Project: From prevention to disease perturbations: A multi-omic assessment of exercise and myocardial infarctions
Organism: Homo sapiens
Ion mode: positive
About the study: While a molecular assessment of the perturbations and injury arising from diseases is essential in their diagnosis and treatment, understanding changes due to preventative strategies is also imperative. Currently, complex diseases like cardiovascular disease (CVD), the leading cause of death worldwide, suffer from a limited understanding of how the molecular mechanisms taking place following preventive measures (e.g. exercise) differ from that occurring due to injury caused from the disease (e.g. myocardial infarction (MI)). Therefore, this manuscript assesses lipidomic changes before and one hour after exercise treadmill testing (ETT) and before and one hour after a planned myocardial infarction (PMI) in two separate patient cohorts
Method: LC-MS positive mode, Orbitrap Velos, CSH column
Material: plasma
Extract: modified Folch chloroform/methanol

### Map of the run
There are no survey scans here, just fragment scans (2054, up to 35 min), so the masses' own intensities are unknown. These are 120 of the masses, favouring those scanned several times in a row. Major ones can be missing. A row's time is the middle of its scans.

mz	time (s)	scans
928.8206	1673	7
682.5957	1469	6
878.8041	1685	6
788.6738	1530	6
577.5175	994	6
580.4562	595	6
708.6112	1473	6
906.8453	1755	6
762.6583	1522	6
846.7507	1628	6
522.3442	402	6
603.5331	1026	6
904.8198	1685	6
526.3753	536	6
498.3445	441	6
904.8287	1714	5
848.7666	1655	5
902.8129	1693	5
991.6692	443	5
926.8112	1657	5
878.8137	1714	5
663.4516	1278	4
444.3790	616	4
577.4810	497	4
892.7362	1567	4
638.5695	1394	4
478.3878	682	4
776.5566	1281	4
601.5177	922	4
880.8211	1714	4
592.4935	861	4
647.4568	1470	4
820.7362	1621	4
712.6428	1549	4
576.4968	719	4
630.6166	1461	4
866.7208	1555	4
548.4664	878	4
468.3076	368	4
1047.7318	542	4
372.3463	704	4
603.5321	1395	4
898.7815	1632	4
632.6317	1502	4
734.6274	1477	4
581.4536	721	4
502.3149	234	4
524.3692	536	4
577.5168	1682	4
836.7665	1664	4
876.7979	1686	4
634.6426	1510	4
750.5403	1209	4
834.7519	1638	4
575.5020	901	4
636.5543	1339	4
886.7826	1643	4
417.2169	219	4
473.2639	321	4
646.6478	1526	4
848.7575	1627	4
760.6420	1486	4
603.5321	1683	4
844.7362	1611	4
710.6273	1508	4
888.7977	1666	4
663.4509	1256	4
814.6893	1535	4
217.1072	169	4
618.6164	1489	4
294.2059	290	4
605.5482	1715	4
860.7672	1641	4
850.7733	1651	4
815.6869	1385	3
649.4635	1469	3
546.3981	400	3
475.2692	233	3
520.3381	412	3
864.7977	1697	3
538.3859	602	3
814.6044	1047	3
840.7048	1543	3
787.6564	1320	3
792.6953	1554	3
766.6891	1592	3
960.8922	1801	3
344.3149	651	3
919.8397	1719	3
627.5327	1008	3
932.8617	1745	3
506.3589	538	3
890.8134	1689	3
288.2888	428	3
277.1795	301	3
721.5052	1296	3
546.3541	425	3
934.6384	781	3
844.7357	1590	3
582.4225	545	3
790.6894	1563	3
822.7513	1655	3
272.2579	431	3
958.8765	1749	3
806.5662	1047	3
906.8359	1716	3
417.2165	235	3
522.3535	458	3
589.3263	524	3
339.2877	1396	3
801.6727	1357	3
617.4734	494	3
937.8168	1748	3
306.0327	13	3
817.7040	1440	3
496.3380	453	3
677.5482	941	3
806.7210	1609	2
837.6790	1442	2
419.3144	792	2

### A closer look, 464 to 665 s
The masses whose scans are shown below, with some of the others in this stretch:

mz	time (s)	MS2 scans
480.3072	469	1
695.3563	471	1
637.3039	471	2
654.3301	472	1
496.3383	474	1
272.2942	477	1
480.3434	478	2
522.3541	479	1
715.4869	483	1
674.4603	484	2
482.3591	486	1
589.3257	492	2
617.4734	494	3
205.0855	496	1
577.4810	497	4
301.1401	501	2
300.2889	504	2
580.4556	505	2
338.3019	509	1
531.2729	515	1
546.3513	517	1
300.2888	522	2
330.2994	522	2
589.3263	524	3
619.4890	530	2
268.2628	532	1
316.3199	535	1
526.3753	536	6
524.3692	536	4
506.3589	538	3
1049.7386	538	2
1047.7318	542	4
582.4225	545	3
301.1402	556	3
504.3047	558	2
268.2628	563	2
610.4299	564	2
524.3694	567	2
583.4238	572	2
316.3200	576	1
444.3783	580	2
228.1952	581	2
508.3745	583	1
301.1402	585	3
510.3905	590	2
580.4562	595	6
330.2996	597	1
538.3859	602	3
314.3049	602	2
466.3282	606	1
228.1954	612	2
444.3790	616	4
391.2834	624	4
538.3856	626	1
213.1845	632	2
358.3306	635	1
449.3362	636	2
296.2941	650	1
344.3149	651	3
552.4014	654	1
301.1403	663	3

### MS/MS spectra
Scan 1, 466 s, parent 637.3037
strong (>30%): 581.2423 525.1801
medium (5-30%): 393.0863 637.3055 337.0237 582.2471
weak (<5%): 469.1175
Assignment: Mass differences fit C4H8 to 581.2423. Formula candidates: C27H50NaO15+, score 0.29. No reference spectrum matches.

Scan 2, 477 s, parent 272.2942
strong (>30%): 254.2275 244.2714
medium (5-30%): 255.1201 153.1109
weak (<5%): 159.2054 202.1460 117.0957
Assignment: Tentative composition C17H38NO+. This scan alone may not settle the call. Much of the strong signal is not assigned to this ion.

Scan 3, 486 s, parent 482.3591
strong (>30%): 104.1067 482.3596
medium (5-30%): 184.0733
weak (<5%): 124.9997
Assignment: Likely the lipid LPC O-16:0 (C24H52NO6P, [M+H]+). (p = 0.84).
Peaks: 104.1067 C5H14NO+ | 124.9997 C2H6O4P+ | 184.0733 C5H15NO4P+ | 482.3596 C24H53NO6P+ precursor

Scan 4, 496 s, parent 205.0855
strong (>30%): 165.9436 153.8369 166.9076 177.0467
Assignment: Tentative composition C12H13O3+. This scan alone may not settle the call.

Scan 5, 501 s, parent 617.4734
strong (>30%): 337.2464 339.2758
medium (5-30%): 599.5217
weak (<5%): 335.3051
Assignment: Tentative composition C36H66NaO6+. This scan alone may not settle the call.

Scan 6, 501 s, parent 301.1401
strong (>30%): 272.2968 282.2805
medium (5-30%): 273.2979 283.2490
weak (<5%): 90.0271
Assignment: Ion formula C16H22NaO4+; adduct and structure open. This ion alone may not settle the call. Much of the strong signal is not assigned to this ion.

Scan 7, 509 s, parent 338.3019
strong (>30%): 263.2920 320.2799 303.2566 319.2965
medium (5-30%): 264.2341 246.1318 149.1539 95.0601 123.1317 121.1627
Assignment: Low-mass fragments fit 95.0601 C5H7N2+. No formula scored well. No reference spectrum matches.

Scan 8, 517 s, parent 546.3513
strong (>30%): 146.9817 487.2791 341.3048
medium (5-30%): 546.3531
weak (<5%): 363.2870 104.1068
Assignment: Likely the lipid LPC 18:0 (C26H54NO7P, [M+Na]+). (p = 0.74).
Peaks: 146.9817 C2H5NaO4P+ | 341.3048 C21H41O3+ | 487.2791 C23H45NaO7P+ | 546.3531 C26H54NNaO7P+ precursor

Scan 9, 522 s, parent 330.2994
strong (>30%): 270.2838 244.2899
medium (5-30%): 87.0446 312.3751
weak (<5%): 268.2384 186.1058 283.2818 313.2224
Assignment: Tentative composition C19H40NO3+. Much of the strong signal is not assigned to this ion.

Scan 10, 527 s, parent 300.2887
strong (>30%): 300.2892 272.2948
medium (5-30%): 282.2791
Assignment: Ion C18H38NO2+, likely [M+H]+ of C18H37NO2; structure open. (p = 0.84).
Peaks: 272.2948 C17H38NO+ | 282.2791 C18H36NO+ | 300.2892 C18H38NO2+ precursor

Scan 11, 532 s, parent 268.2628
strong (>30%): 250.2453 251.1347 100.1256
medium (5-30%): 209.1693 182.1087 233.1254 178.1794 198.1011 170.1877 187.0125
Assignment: Tentative composition C17H34NO+. This scan alone may not settle the call. Much of the strong signal is not assigned to this ion.

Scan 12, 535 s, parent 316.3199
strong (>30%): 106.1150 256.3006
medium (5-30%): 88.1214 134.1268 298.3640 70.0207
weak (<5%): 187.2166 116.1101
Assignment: Tentative composition C19H42NO2+.

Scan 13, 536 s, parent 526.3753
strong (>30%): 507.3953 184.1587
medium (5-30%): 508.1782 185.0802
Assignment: Tentative composition C26H55NO7P+. The selected precursor is its M+2 isotope peak.

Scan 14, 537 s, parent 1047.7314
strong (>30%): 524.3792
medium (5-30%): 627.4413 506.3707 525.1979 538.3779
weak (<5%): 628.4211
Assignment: Ion formula C52H109N2O14P2+; adduct and structure open. This scan alone may not settle the call. Much of the strong signal is not assigned to this ion.

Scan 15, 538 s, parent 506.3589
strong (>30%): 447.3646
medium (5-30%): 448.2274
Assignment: Ion formula C26H53NO6P+; adduct and structure open. This scan alone may not settle the call.

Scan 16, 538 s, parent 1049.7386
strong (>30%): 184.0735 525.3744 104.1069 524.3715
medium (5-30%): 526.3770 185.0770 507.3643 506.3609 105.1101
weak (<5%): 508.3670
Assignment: Ion formula C52H109N2O14P2+; adduct and structure open. The selected precursor is its M+2 isotope peak. (p = 0.93)

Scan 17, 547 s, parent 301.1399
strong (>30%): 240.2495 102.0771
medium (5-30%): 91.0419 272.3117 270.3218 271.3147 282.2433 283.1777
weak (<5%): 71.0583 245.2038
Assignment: Tentative composition C16H22NaO4+. This scan alone may not settle the call. Much of the strong signal is not assigned to this ion.

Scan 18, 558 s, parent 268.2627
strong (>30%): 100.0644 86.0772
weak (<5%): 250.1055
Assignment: Tentative composition C17H34NO+. This scan alone may not settle the call. Much of the strong signal is not assigned to this ion.

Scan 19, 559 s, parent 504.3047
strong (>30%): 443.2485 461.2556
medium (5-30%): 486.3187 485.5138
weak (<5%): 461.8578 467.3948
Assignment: Tentative composition C23H48NNaO7P+. Much of the strong signal is not assigned to this ion.

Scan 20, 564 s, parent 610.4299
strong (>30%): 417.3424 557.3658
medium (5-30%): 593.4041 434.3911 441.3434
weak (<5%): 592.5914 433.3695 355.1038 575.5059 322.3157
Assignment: Ion formula C34H60NO8+; adduct and structure open. This scan alone may not settle the call. (p = 0.98).
Peaks: 593.4041 C34H57O8+

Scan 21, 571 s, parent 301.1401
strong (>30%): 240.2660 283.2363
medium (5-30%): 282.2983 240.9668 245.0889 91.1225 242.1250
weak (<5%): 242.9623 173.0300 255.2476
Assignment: Ion formula C16H22NaO4+; adduct and structure open. This scan alone may not settle the call.

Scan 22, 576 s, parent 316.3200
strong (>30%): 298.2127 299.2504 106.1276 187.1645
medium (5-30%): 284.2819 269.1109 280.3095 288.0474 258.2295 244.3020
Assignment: Tentative composition C19H42NO2+.

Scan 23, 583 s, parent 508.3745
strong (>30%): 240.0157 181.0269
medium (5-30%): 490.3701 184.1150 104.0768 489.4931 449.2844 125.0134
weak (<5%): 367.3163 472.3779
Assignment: Tentative composition C26H55NO6P+. This scan alone may not settle the call.

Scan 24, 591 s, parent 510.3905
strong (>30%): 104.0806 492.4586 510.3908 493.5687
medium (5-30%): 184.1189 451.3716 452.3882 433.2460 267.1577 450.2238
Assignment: Tentative composition C26H57NO6P+. This scan alone may not settle the call. Much of the strong signal is not assigned to this ion.

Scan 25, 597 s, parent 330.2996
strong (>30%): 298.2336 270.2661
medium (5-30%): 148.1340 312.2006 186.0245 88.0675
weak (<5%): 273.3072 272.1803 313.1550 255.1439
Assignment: Tentative composition C19H40NO3+. Much of the strong signal is not assigned to this ion.

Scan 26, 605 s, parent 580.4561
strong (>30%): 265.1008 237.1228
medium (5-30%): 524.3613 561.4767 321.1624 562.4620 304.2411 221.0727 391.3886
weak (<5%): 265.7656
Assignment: Tentative composition C34H62NO6+. This scan alone may not settle the call.

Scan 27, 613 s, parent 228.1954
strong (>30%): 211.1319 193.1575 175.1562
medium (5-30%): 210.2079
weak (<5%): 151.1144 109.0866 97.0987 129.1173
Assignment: Tentative composition C13H26NO2+. (p = 0.88).
Peaks: 193.1575 C13H21O+

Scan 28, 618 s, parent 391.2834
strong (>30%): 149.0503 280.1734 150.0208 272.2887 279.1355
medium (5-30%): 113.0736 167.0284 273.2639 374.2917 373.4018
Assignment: Tentative composition C24H39O4+. This scan alone may not settle the call. Much of the strong signal is not assigned to this ion.

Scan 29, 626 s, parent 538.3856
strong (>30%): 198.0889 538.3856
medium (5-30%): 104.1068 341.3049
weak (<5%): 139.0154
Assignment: Ion C27H57NO7P+, likely [M+H]+ of C27H56NO7P; structure open. (p = 0.87).
Candidates, with the chance of each: CCCCCCCCCCCCCCCCOCC(COP(=O)([O-])OCCC[N+](C)(C)C)OC(C)=O as [M+H]+, p=0.07 | CCCCCCCCCCCCCCCCOCC(COP(=O)(OC)OCC[N+](C)(C)C)OC(C)=O as [M]+, p=0.04 | CCCCCCCCCCCCCCCCCC(=O)OCC(O)COP(=O)([O-])OCCC[N+](C)(C)C as [M+H]+, p=0.04 | something else, p=0.85
Peaks: 104.1068 C5H14NO+ | 198.0889 C6H17NO4P+ | 341.3049 C21H41O3+ | 538.3856 C27H57NO7P+ precursor

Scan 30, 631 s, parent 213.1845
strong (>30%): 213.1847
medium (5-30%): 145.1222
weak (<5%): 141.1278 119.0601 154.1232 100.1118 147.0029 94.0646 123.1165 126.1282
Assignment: Tentative composition C13H25O2+. (p = 0.76).
Candidates for C13H24O2 [M+H]+, with the chance of each: cyclopentyl octanoate, CCCCCCCC(=O)OC1CCCC1, p=0.13 | cyclopentyl 6-methylheptanoate, CC(C)CCCCC(=O)OC1CCCC1, p=0.04 | something else, p=0.83
Peaks: 123.1165 C9H15+ | 141.1278 C9H17O+ | 145.1222 C8H17O2+ | 213.1847 C13H25O2+ precursor

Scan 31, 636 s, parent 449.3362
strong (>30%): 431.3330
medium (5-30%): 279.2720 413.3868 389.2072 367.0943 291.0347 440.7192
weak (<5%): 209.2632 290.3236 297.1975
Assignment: Ion formula C26H45N2O4+; adduct and structure open. This scan alone may not settle the call. Much of the strong signal is not assigned to this ion.

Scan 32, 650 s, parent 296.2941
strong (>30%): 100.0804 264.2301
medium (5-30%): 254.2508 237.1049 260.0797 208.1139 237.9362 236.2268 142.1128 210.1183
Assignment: Tentative composition C19H38NO+. This scan alone may not settle the call.

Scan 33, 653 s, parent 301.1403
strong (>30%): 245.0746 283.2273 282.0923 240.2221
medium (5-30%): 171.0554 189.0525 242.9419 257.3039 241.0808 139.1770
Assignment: Tentative composition C16H22NaO4+.

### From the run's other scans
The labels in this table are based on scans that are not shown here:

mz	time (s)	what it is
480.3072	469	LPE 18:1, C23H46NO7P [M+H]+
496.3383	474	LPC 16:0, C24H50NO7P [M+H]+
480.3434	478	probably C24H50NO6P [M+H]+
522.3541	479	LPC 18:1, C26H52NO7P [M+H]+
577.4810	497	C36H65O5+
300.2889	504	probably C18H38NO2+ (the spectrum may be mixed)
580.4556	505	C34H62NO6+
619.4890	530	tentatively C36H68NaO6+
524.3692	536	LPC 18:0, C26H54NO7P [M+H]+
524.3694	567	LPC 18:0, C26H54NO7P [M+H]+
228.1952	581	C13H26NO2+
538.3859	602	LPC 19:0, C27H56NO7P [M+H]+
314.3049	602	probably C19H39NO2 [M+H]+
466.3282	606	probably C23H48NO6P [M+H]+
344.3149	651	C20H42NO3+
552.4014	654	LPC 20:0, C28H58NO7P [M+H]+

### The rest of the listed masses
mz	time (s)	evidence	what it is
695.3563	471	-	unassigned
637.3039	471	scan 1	unassigned
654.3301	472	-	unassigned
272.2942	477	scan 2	tentatively C17H38NO+ (the spectrum may be mixed)
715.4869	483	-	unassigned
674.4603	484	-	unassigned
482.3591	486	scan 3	likely LPC O-16:0, C24H52NO6P [M+H]+
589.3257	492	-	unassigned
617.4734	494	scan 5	tentatively C36H66NaO6+
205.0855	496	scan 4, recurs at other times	tentatively C12H13O3+ (perhaps background, or a peak's tail)
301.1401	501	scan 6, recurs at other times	probably C16H22NaO4+ (the spectrum may be mixed) (perhaps background, or a peak's tail)
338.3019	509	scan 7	unassigned
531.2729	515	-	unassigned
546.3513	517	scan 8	likely LPC 18:0, C26H54NO7P [M+Na]+
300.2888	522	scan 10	probably C18H37NO2 [M+H]+
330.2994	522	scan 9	tentatively C19H40NO3+ (the spectrum may be mixed)
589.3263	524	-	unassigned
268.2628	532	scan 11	tentatively C17H34NO+ (the spectrum may be mixed)
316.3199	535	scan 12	tentatively C19H42NO2+
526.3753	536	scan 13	perhaps an isotope peak of C26H55NO7P+
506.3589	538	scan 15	probably C26H53NO6P+
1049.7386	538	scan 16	perhaps an isotope peak of C52H109N2O14P2+
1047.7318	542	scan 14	probably C52H109N2O14P2+ (the spectrum may be mixed)
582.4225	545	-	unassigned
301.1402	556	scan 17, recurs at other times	tentatively C16H22NaO4+ (the spectrum may be mixed) (perhaps background, or a peak's tail)
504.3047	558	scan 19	tentatively C23H48NNaO7P+ (the spectrum may be mixed)
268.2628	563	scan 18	tentatively C17H34NO+ (the spectrum may be mixed)
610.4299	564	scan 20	probably C34H60NO8+
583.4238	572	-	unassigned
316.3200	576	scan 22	tentatively C19H42NO2+
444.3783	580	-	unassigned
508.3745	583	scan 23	tentatively C26H55NO6P+
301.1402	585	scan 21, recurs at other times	probably C16H22NaO4+ (perhaps background, or a peak's tail)
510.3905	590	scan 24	tentatively C26H57NO6P+ (the spectrum may be mixed)
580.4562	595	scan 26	tentatively C34H62NO6+
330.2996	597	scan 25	tentatively C19H40NO3+ (the spectrum may be mixed)
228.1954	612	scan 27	tentatively C13H26NO2+
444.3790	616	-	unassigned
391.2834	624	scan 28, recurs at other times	tentatively C24H39O4+ (the spectrum may be mixed) (perhaps background, or a peak's tail)
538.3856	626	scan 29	probably C27H56NO7P [M+H]+
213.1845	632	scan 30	tentatively C13H25O2+
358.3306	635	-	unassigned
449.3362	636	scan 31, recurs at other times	probably C26H45N2O4+ (the spectrum may be mixed) (perhaps background, or a peak's tail)
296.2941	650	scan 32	tentatively C19H38NO+
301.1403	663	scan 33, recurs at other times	tentatively C16H22NaO4+ (perhaps background, or a peak's tail)